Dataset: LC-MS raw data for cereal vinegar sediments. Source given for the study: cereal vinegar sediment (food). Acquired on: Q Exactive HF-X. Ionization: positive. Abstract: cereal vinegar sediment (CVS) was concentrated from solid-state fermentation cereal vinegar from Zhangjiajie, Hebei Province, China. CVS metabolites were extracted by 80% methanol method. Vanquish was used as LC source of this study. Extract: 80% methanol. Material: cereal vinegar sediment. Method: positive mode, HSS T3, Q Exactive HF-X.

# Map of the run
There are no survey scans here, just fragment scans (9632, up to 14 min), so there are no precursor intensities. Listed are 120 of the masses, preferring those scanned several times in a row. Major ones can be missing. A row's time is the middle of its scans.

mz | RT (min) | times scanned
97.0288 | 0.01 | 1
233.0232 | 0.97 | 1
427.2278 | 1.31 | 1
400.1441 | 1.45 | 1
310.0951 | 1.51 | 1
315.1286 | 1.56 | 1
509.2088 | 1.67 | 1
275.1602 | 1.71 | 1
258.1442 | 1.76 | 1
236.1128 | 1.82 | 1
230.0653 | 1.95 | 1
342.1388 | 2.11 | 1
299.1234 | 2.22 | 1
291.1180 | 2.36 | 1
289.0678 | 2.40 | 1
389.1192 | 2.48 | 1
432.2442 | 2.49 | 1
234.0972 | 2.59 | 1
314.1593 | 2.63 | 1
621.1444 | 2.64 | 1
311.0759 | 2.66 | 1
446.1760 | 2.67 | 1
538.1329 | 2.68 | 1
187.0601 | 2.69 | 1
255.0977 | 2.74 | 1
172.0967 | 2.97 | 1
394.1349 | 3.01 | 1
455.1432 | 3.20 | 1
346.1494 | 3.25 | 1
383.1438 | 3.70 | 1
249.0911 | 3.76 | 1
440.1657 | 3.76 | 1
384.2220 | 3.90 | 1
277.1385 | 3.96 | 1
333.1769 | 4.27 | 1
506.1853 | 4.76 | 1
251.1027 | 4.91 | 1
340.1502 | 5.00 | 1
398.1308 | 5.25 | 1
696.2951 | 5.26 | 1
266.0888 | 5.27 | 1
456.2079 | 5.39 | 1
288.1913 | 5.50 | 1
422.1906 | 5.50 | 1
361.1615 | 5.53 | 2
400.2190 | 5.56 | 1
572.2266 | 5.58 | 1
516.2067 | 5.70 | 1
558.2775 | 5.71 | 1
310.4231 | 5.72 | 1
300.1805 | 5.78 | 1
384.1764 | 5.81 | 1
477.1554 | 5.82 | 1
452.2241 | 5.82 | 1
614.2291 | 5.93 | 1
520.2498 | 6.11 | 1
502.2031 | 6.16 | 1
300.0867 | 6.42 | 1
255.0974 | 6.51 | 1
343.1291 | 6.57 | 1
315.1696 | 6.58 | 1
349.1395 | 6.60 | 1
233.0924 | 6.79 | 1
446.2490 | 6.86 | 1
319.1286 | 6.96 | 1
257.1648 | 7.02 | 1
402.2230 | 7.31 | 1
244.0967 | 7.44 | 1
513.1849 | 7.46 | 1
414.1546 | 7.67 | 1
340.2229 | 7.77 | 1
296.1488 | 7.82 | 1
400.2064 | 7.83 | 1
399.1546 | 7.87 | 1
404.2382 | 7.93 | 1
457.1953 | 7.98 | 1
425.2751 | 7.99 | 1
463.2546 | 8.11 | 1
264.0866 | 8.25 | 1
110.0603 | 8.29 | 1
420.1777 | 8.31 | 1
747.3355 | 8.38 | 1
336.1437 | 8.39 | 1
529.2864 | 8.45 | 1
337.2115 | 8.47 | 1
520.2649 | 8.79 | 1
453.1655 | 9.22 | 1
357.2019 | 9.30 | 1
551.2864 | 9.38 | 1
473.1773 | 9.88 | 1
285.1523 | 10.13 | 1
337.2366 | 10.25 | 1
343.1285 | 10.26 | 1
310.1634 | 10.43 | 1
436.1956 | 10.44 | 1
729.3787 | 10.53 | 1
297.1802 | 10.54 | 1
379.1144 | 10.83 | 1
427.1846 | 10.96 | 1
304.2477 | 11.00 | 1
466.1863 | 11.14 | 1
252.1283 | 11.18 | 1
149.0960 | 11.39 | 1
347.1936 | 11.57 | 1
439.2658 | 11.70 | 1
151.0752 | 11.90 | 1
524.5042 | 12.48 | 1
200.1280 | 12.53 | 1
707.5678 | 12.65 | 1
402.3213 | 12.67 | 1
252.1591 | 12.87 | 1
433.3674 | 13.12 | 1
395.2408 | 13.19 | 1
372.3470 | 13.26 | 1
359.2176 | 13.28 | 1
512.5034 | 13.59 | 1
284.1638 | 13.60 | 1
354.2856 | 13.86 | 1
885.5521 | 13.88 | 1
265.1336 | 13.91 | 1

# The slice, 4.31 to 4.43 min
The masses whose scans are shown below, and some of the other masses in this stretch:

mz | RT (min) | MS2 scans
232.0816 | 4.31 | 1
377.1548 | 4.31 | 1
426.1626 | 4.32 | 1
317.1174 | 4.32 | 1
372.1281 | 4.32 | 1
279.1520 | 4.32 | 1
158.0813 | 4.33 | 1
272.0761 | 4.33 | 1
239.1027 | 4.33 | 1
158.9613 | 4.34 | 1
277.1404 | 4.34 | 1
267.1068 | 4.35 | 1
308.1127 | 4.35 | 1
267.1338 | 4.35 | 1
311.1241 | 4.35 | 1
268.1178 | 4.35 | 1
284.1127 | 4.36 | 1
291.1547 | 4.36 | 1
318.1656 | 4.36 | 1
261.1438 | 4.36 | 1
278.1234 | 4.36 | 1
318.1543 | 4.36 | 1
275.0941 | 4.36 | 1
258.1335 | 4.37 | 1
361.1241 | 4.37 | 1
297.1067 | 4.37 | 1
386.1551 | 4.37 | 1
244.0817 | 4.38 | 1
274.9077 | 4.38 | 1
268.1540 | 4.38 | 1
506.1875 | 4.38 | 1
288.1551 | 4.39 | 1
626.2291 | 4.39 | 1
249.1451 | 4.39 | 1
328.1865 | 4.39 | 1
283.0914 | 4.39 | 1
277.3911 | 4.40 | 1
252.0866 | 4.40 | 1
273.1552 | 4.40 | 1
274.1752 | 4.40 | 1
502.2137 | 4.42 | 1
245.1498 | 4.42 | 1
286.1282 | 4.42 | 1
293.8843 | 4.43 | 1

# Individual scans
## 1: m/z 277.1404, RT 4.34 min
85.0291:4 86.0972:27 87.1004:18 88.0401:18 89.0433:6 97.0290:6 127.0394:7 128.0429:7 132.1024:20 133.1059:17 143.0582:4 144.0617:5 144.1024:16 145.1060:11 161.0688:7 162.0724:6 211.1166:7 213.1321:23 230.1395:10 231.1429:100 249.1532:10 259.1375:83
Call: Low-mass fragments fit 144.1024 C7H14NO2+, 132.1024 C6H14NO2+, 127.0394 C6H7O3+, 97.0290 C5H5O2+, 88.0401 C3H6NO2+, 86.0972 C5H12N+. Possible markers: 86.0972 (leucine or isoleucine immonium).

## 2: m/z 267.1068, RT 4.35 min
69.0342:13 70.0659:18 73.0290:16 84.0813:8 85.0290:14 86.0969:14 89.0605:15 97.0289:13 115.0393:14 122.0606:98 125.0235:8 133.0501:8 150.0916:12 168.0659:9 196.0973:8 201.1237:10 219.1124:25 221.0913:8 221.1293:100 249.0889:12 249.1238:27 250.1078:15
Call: Low-mass fragments fit 168.0659 C8H10NO3+, 133.0501 C5H9O4+, 125.0235 C6H5O3+, 115.0393 C5H7O3+, 97.0289 C5H5O2+, 89.0605 C4H9O2+, 86.0969 C5H12N+, 85.0290 C4H5O2+, 84.0813 C5H10N+, 73.0290 C3H5O2+, 70.0659 C4H8N+, 69.0342 C4H5O+. Possible markers: 89.0605 (polyethylene glycol unit), 70.0659 (proline immonium).

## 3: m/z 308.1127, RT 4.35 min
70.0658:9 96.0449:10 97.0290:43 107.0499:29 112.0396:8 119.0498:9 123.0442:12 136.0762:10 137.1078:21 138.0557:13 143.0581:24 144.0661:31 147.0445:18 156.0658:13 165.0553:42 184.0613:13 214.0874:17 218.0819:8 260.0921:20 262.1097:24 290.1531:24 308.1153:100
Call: The ion is C15H18NO6+. Likely class: Carboxylic acids and derivatives. Possibly formed in the source.
Peak formulas, by exact mass: 308.1153 = precursor | 260.0921 = C14H14NO4+ (CH4O2 lost) | 218.0819 = C12H12NO3+ (C3H6O3 lost) | 214.0874 = C13H12NO2+ (C2H6O4 lost) | 184.0613 = C8H10NO4+ (C7H8O2 lost) | 165.0553 = C9H9O3+ (C6H9NO3 lost) | 156.0658 = C7H10NO3+ (C8H8O3 lost) | 147.0445 = C9H7O2+ (C6H11NO4 lost) | 144.0661 = C6H10NO3+ (C9H8O3 lost) | 138.0557 = C7H8NO2+ (C8H10O4 lost) | 136.0762 = C8H10NO+ (C7H8O5 lost) | 123.0442 = C7H7O2+ (C8H11NO4 lost) | 119.0498 = C8H7O+ (C7H11NO5 lost) | 112.0396 = C5H6NO2+ (C10H12O4 lost) | 107.0499 = C7H7O+ | 97.0290 = C5H5O2+ | 96.0449 = C5H6NO+ | 70.0658 = C4H8N+

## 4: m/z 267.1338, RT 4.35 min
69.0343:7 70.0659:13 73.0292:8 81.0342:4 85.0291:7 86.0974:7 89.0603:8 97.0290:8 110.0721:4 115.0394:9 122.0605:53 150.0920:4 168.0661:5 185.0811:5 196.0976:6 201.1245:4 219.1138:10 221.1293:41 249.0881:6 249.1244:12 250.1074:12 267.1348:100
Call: The ion is C13H19N2O4+.
Peak formulas, by exact mass: 267.1348 = precursor | 249.1244 = C13H17N2O3+ (H2O lost) | 221.1293 = C12H17N2O2+ (CH2O2 lost) | 219.1138 = C12H15N2O2+ (CH4O2 lost) | 201.1245 = C9H17N2O3+ (C4H2O lost) | 196.0976 = C10H14NO3+ (C3H5NO lost) | 185.0811 = C9H13O4+ (C4H6N2 lost) | 168.0661 = C8H10NO3+ (C5H9NO lost) | 150.0920 = C9H12NO+ (C4H7NO3 lost) | 122.0605 = C7H8NO+ (C6H11NO3 lost) | 115.0394 = C5H7O3+ (C8H12N2O lost) | 97.0290 = C5H5O2+ (C8H14N2O2 lost) | 89.0603 = C4H9O2+ (C9H10N2O2 lost) | 86.0974 = C5H12N+ (C8H7NO4 lost) | 85.0291 = C4H5O2+ (C9H14N2O2 lost) | 81.0342 = C5H5O+ (C8H14N2O3 lost) | 73.0292 = C3H5O2+ (C10H14N2O2 lost) | 70.0659 = C4H8N+ (C9H11NO4 lost) | 69.0343 = C4H5O+ (C9H14N2O3 lost)

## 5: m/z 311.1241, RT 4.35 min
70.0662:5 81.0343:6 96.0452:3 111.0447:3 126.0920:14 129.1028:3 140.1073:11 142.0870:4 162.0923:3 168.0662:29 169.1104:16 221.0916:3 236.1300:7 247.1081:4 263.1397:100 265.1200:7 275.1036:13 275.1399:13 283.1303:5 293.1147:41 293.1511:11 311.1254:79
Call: Losses from the precursor: H2O to 293.1147, 2 H2O to 275.1036. Candidate ion formulas, none certain: C14H19N2O6+, score 0.87. Top candidate: [M+H]+ of C14H18N2O6. If C14H19N2O6+: fragments: 293.1147 C14H17N2O5+, 283.1303 C13H19N2O5+, 275.1036 C14H15N2O4+, 265.1200 C13H17N2O4+, 247.1081 C13H15N2O3+, 236.1300 C13H18NO3+, 168.0662 C8H10NO3+, 140.1073 C8H14NO+, 126.0920 C7H12NO+, 81.0343 C5H5O+, 70.0662 C4H8N+.

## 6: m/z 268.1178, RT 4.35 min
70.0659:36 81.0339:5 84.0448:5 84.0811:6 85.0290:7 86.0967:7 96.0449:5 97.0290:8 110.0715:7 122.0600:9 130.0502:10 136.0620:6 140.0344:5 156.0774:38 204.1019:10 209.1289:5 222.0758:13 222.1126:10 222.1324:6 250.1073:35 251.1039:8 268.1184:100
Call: Tentative composition C13H18NO5+. This spectrum alone may not be enough to confirm it.
Peak formulas, by exact mass: 268.1184 = precursor | 222.1126 = C12H16NO3+ (CH2O2 lost) | 204.1019 = C12H14NO2+ (CH2O2 + H2O lost) | 140.0344 = C6H6NO3+ (C7H12O2 lost) | 136.0620 = C4H10NO4+ (C9H8O lost) | 130.0502 = C5H8NO3+ (C8H10O2 lost) | 122.0600 = C7H8NO+ (C6H10O4 lost) | 97.0290 = C5H5O2+ (C8H13NO3 lost) | 96.0449 = C5H6NO+ (C8H12O4 lost) | 86.0967 = C5H12N+ (C8H6O5 lost) | 85.0290 = C4H5O2+ (C9H13NO3 lost) | 84.0811 = C5H10N+ (C8H8O5 lost) | 84.0448 = C4H6NO+ (C9H12O4 lost) | 81.0339 = C5H5O+ (C8H13NO4 lost) | 70.0659 = C4H8N+ (C9H10O5 lost)

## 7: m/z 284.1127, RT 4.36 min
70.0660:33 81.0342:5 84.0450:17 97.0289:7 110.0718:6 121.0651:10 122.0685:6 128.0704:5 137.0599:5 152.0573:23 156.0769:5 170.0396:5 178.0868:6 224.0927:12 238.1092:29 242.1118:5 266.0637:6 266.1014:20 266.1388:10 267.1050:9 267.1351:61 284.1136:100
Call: Likely formula C13H17NO6 ([M+H]+, ion C13H18NO6+).

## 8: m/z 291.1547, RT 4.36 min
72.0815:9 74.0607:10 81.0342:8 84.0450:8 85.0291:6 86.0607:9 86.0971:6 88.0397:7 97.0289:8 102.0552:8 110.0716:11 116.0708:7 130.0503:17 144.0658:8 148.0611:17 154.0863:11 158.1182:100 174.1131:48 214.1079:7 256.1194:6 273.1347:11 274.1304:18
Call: Likely formula C12H22N2O6 ([M+H]+, ion C12H23N2O6+). Likely class: Carboxylic acids and derivatives.
Peak formulas, by exact mass: 274.1304 = C12H20NO6+ (NH3 lost) | 256.1194 = C12H18NO5+ (H2O + NH3 lost) | 214.1079 = C10H16NO4+ (C2H7NO2 lost) | 174.1131 = C8H16NO3+ (C4H7NO3 lost) | 158.1182 = C8H16NO2+ (C4H7NO4 lost) | 154.0863 = C8H12NO2+ (C4H11NO4 lost) | 148.0611 = C5H10NO4+ (C7H13NO2 lost) | 144.0658 = C6H10NO3+ (C6H13NO3 lost) | 130.0503 = C5H8NO3+ (C7H15NO3 lost) | 116.0708 = C5H10NO2+ (C7H13NO4 lost) | 102.0552 = C4H8NO2+ (C8H15NO4 lost) | 97.0289 = C5H5O2+ (C7H18N2O4 lost) | 88.0397 = C3H6NO2+ | 86.0971 = C5H12N+ | 86.0607 = C4H8NO+ | 85.0291 = C4H5O2+ | 84.0450 = C4H6NO+ | 81.0342 = C5H5O+ | 74.0607 = C3H8NO+ | 72.0815 = C4H10N+

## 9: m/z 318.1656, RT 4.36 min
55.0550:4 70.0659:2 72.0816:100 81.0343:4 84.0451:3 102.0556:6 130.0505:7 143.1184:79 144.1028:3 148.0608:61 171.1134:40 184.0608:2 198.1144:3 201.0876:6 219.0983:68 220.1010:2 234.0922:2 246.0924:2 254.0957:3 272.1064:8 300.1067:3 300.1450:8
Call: Likely formula C13H23N3O6 ([M+H]+, ion C13H24N3O6+). Likely class: Polypeptides.
Peak formulas, by exact mass: 219.0983 = C8H15N2O5+ (C5H9NO lost) | 201.0876 = C8H13N2O4+ (C5H11NO2 lost) | 171.1134 = C8H15N2O2+ (C5H9NO4 lost) | 148.0608 = C5H10NO4+ (C8H14N2O2 lost) | 143.1184 = C7H15N2O+ (C6H9NO5 lost) | 130.0505 = C5H8NO3+ (C8H16N2O3 lost) | 102.0556 = C4H8NO2+ | 72.0816 = C4H10N+
Possible structures for C13H23N3O6 [M+H]+ (probability): Ala-Val-Glu, CC(N)C(=O)NC(C(=O)NC(CCC(=O)O)C(=O)O)C(C)C (0.47) | none of these (0.53)

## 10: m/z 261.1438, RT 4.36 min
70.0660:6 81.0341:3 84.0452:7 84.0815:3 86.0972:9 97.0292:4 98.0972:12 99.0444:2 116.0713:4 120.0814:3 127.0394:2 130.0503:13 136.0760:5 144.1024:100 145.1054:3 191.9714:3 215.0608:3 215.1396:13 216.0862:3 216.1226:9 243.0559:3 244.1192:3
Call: Likely formula C11H20N2O5 ([M+H]+, ion C11H21N2O5+).
Peak formulas, by exact mass: 215.1396 = C10H19N2O3+ (CH2O2 lost) | 144.1024 = C7H14NO2+ (C4H7NO3 lost) | 136.0760 = C8H10NO+ | 130.0503 = C5H8NO3+ (C6H13NO2 lost) | 98.0972 = C6H12N+ (C5H9NO5 lost) | 97.0292 = C5H5O2+ (C6H16N2O3 lost) | 86.0972 = C5H12N+ (C6H9NO5 lost) | 84.0452 = C4H6NO+ (C7H15NO4 lost) | 70.0660 = C4H8N+ (C7H13NO5 lost)

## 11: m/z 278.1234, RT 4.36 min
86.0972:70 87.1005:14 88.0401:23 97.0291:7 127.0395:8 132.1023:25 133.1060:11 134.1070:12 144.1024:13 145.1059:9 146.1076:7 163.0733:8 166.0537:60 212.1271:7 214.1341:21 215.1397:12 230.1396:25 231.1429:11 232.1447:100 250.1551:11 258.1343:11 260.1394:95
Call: Tentative composition C11H20NO7+. Much of the strong signal is not assigned to this ion.

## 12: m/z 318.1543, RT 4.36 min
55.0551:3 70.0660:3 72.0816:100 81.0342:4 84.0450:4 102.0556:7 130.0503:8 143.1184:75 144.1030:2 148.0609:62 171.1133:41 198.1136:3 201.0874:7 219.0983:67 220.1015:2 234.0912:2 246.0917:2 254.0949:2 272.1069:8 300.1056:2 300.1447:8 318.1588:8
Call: Low-mass fragments fit 171.1133 C8H15N2O2+, 143.1184 C7H15N2O+, 130.0503 C5H8NO3+, 102.0556 C4H8NO2+, 72.0816 C4H10N+.

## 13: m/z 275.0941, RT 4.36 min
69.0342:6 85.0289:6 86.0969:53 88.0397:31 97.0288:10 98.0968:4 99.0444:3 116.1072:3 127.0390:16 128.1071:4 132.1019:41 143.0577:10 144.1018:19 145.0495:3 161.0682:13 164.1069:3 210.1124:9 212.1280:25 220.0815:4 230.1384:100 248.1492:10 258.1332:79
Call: Low-mass fragments fit 97.0288 C5H5O2+, 85.0289 C4H5O2+, 69.0342 C4H5O+.

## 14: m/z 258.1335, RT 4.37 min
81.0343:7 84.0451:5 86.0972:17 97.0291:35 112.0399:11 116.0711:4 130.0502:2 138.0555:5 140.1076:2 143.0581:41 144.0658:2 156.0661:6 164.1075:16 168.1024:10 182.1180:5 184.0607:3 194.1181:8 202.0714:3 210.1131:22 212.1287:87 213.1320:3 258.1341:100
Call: The ion is C12H20NO5+. Likely class: Carboxylic acids and derivatives.
Peak formulas, by exact mass: 258.1341 = precursor | 212.1287 = C11H18NO3+ (CH2O2 lost) | 210.1131 = C11H16NO3+ (CH4O2 lost) | 194.1181 = C11H16NO2+ (CH2O2 + H2O lost) | 182.1180 = C10H16NO2+ (C2H4O3 lost) | 168.1024 = C9H14NO2+ (C3H6O3 lost) | 164.1075 = C10H14NO+ (C2H6O4 lost) | 156.0661 = C7H10NO3+ (C5H10O2 lost) | 138.0555 = C7H8NO2+ (C5H12O3 lost) | 116.0711 = C5H10NO2+ (C7H10O3 lost) | 112.0399 = C5H6NO2+ (C7H14O3 lost) | 97.0291 = C5H5O2+ (C7H15NO3 lost) | 86.0972 = C5H12N+ (C7H8O5 lost) | 84.0451 = C4H6NO+ (C8H14O4 lost) | 81.0343 = C5H5O+ (C7H15NO4 lost)

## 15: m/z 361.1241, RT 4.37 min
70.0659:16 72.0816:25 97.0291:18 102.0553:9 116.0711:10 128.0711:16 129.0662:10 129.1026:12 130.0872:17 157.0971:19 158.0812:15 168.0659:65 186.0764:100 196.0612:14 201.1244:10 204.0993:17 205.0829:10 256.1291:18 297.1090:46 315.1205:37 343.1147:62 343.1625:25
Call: The ion is C14H21N2O9+.
Peak formulas, by exact mass: 343.1147 = C14H19N2O8+ (H2O lost) | 315.1205 = C13H19N2O7+ (CH2O2 lost) | 297.1090 = C13H17N2O6+ (CH2O2 + H2O lost) | 205.0829 = C7H13N2O5+ (C7H8O4 lost) | 201.1244 = C9H17N2O3+ (C5H4O6 lost) | 196.0612 = C9H10NO4+ (C5H11NO5 lost) | 186.0764 = C8H12NO4+ (C6H9NO5 lost) | 168.0659 = C8H10NO3+ (C6H11NO6 lost) | 158.0812 = C7H12NO3+ | 157.0971 = C7H13N2O2+ | 130.0872 = C6H12NO2+ | 129.1026 = C6H13N2O+ | 129.0662 = C5H9N2O2+ | 128.0711 = C6H10NO2+ | 116.0711 = C5H10NO2+ | 102.0553 = C4H8NO2+ | 97.0291 = C5H5O2+ | 72.0816 = C4H10N+ | 70.0659 = C4H8N+

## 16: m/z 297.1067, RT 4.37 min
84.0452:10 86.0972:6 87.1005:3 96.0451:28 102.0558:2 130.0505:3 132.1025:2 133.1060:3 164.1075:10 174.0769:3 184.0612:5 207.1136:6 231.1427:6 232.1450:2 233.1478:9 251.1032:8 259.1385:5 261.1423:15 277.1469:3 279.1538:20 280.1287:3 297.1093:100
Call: Losses from the precursor: CH2O2 to 251.1032. Low-mass fragments fit 174.0769 C7H12NO4+, 164.1075 C10H14NO+, 132.1025 C6H14NO2+, 130.0505 C5H8NO3+, 102.0558 C4H8NO2+, 96.0451 C5H6NO+, 86.0972 C5H12N+, 84.0452 C4H6NO+. Possible markers: 86.0972 (leucine or isoleucine immonium), 84.0452 (glutamate or glutamine fragment).

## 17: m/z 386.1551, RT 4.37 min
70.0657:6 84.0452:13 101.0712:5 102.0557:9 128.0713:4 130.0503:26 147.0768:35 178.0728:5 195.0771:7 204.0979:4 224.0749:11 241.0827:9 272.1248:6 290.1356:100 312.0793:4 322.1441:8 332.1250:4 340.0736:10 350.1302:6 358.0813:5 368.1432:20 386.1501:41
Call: Candidate ion formulas, none certain: C16H24N3O8+, score 0.55. If C16H24N3O8+: fragment formulas: 332.1250 C16H18N3O5+, 290.1356 C11H20N3O6+, 272.1248 C11H18N3O5+, 241.0827 C10H13N2O5+, 204.0979 C7H14N3O4+, 195.0771 C9H11N2O3+, 147.0768 C5H11N2O3+, 130.0503 C5H8NO3+, 128.0713 C6H10NO2+, 102.0557 C4H8NO2+, 101.0712 C4H9N2O+, 84.0452 C4H6NO+, 70.0657 C4H8N+.

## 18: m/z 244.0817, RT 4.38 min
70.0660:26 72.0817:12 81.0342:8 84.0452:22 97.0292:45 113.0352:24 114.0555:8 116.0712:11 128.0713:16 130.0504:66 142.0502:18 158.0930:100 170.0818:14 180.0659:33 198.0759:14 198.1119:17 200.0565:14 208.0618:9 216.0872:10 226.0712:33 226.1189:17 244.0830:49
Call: Likely formula C10H13NO6 ([M+H]+, ion C10H14NO6+). Likely class: Carboxylic acids and derivatives.
Peak formulas, by exact mass: 244.0830 = precursor | 226.0712 = C10H12NO5+ (H2O lost) | 216.0872 = C9H14NO5+ (CO lost) | 208.0618 = C10H10NO4+ (2 H2O lost) | 200.0565 = C8H10NO5+ (C2H4O lost) | 180.0659 = C9H10NO3+ (CH2O2 + H2O lost) | 170.0818 = C8H12NO3+ (C2H2O3 lost) | 142.0502 = C6H8NO3+ (C4H6O3 lost) | 130.0504 = C5H8NO3+ (C5H6O3 lost) | 128.0713 = C6H10NO2+ (C4H4O4 lost) | 116.0712 = C5H10NO2+ (C5H4O4 lost) | 114.0555 = C5H8NO2+ (C5H6O4 lost) | 97.0292 = C5H5O2+ (C5H9NO4 lost) | 84.0452 = C4H6NO+ (C6H8O5 lost) | 81.0342 = C5H5O+ (C5H9NO5 lost) | 72.0817 = C4H10N+ (C6H4O6 lost) | 70.0660 = C4H8N+ (C6H6O6 lost)

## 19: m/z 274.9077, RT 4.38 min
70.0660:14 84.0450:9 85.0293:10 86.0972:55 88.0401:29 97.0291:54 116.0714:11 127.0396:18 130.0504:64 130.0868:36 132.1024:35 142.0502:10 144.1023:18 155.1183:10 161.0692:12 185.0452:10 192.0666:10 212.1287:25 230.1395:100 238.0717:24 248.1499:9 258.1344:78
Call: Low-mass fragments fit 70.0660 C4H8N+.

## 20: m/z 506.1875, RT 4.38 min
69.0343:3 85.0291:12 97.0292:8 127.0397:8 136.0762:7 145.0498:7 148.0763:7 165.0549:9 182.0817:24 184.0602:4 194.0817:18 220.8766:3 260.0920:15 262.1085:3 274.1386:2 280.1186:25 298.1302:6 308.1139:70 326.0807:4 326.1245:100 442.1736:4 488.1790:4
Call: Likely formula C21H31NO13 ([M+H]+, ion C21H32NO13+).
Peak formulas, by exact mass: 442.1736 = C20H28NO10+ (CH2O2 + H2O lost) | 326.1245 = C15H20NO7+ (C6H12O6 lost) | 308.1139 = C15H18NO6+ (C6H14O7 lost) | 298.1302 = C14H20NO6+ | 280.1186 = C14H18NO5+ | 260.0920 = C14H14NO4+ | 194.0817 = C10H12NO3+ | 182.0817 = C9H12NO3+ | 165.0549 = C9H9O3+ | 148.0763 = C9H10NO+ | 145.0498 = C6H9O4+ | 136.0762 = C8H10NO+ | 127.0397 = C6H7O3+ | 97.0292 = C5H5O2+ | 85.0291 = C4H5O2+

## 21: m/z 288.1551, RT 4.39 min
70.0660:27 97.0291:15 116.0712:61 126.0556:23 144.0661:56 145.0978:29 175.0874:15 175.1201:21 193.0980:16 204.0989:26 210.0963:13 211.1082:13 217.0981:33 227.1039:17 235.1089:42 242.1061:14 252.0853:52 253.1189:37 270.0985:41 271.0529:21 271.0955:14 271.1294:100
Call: Tentative composition C12H22N3O5+.
Peak formulas, by exact mass: 271.1294 = C12H19N2O5+ (NH3 lost) | 253.1189 = C12H17N2O4+ (H2O + NH3 lost) | 235.1089 = C12H15N2O3+ (2 H2O + NH3 lost) | 227.1039 = C10H15N2O4+ (C2H7NO lost) | 217.0981 = C12H13N2O2+ | 211.1082 = C10H15N2O3+ (C2H7NO2 lost) | 204.0989 = C7H14N3O4+ (C5H8O lost) | 193.0980 = C10H13N2O2+ | 175.0874 = C10H11N2O+ | 145.0978 = C6H13N2O2+ (C6H9NO3 lost) | 144.0661 = C6H10NO3+ (C6H12N2O2 lost) | 126.0556 = C6H8NO2+ (C6H14N2O3 lost) | 116.0712 = C5H10NO2+ (C7H12N2O3 lost) | 97.0291 = C5H5O2+ (C7H17N3O3 lost) | 70.0660 = C4H8N+

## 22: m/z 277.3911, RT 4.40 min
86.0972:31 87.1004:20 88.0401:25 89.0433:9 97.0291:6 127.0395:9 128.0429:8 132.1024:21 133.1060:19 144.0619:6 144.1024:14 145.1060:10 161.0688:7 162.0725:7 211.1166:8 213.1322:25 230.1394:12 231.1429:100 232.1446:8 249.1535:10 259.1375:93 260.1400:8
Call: No confident match or formula.

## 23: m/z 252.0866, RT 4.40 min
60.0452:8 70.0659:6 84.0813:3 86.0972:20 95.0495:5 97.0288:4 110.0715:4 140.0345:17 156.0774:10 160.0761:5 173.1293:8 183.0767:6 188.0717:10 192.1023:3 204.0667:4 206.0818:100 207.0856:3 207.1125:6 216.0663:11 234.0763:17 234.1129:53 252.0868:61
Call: Tentative composition C12H14NO5+.
Peak formulas, by exact mass: 252.0868 = precursor | 234.0763 = C12H12NO4+ (H2O lost) | 216.0663 = C12H10NO3+ (2 H2O lost) | 206.0818 = C11H12NO3+ (CH2O2 lost) | 204.0667 = C11H10NO3+ (CH4O2 lost) | 188.0717 = C11H10NO2+ (CH2O2 + H2O lost) | 160.0761 = C10H10NO+ (C2H4O4 lost) | 140.0345 = C6H6NO3+ (C6H8O2 lost) | 95.0495 = C6H7O+ (C6H7NO4 lost) | 70.0659 = C4H8N+ (C8H6O5 lost) | 60.0452 = C2H6NO+ (C10H8O4 lost)

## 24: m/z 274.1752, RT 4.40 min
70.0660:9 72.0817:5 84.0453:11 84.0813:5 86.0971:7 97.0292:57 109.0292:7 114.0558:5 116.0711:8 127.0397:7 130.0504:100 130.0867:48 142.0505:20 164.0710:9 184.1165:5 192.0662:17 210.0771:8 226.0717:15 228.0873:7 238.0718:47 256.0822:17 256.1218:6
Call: Low-mass fragments fit 142.0505 C6H8NO3+, 130.0867 C6H12NO2+, 130.0504 C5H8NO3+, 127.0397 C6H7O3+, 116.0711 C5H10NO2+, 114.0558 C5H8NO2+, 97.0292 C5H5O2+, 86.0971 C5H12N+, 84.0453 C4H6NO+.

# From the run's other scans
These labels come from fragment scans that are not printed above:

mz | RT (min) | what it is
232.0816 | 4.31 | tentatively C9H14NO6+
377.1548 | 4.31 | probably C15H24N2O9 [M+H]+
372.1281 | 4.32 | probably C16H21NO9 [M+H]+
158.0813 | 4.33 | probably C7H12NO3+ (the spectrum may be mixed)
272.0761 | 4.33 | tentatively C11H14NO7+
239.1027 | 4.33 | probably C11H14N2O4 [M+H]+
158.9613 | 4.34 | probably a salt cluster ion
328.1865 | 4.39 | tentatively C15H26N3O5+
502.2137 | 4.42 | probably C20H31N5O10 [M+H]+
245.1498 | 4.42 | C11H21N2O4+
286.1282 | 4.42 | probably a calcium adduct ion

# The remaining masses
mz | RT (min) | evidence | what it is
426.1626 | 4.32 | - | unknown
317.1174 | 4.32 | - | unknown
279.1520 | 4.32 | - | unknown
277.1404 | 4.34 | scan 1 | unknown
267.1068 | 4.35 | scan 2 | unknown
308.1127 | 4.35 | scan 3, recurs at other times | C15H18NO6+ (perhaps background, or a peak's tail)
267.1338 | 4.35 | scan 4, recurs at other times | C13H19N2O4+ (perhaps background, or a peak's tail)
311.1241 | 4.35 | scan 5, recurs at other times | unknown (perhaps background, or a peak's tail)
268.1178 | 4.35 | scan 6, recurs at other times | tentatively C13H18NO5+ (perhaps background, or a peak's tail)
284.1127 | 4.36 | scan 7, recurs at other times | probably C13H17NO6 [M+H]+ (perhaps background, or a peak's tail)
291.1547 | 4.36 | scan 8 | probably C12H22N2O6 [M+H]+
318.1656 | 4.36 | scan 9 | probably C13H23N3O6 [M+H]+
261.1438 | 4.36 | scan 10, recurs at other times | probably C11H20N2O5 [M+H]+ (perhaps background, or a peak's tail)
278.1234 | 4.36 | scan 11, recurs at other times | tentatively C11H20NO7+ (the spectrum may be mixed) (perhaps background, or a peak's tail)
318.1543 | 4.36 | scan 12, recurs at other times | unknown (perhaps background, or a peak's tail)
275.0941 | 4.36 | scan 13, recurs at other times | unknown (perhaps background, or a peak's tail)
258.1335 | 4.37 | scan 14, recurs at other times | C12H20NO5+ (perhaps background, or a peak's tail)
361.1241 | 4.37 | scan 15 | C14H21N2O9+
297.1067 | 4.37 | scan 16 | unknown
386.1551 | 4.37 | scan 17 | unknown
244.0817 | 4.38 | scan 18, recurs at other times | probably C10H13NO6 [M+H]+ (perhaps background, or a peak's tail)
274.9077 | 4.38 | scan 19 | unknown
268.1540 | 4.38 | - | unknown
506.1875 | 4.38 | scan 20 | probably C21H31NO13 [M+H]+
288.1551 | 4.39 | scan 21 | tentatively C12H22N3O5+
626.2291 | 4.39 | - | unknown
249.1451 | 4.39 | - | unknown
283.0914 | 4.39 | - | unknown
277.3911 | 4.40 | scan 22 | unknown
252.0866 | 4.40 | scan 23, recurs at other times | tentatively C12H14NO5+ (perhaps background, or a peak's tail)
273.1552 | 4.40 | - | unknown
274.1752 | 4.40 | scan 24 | unknown
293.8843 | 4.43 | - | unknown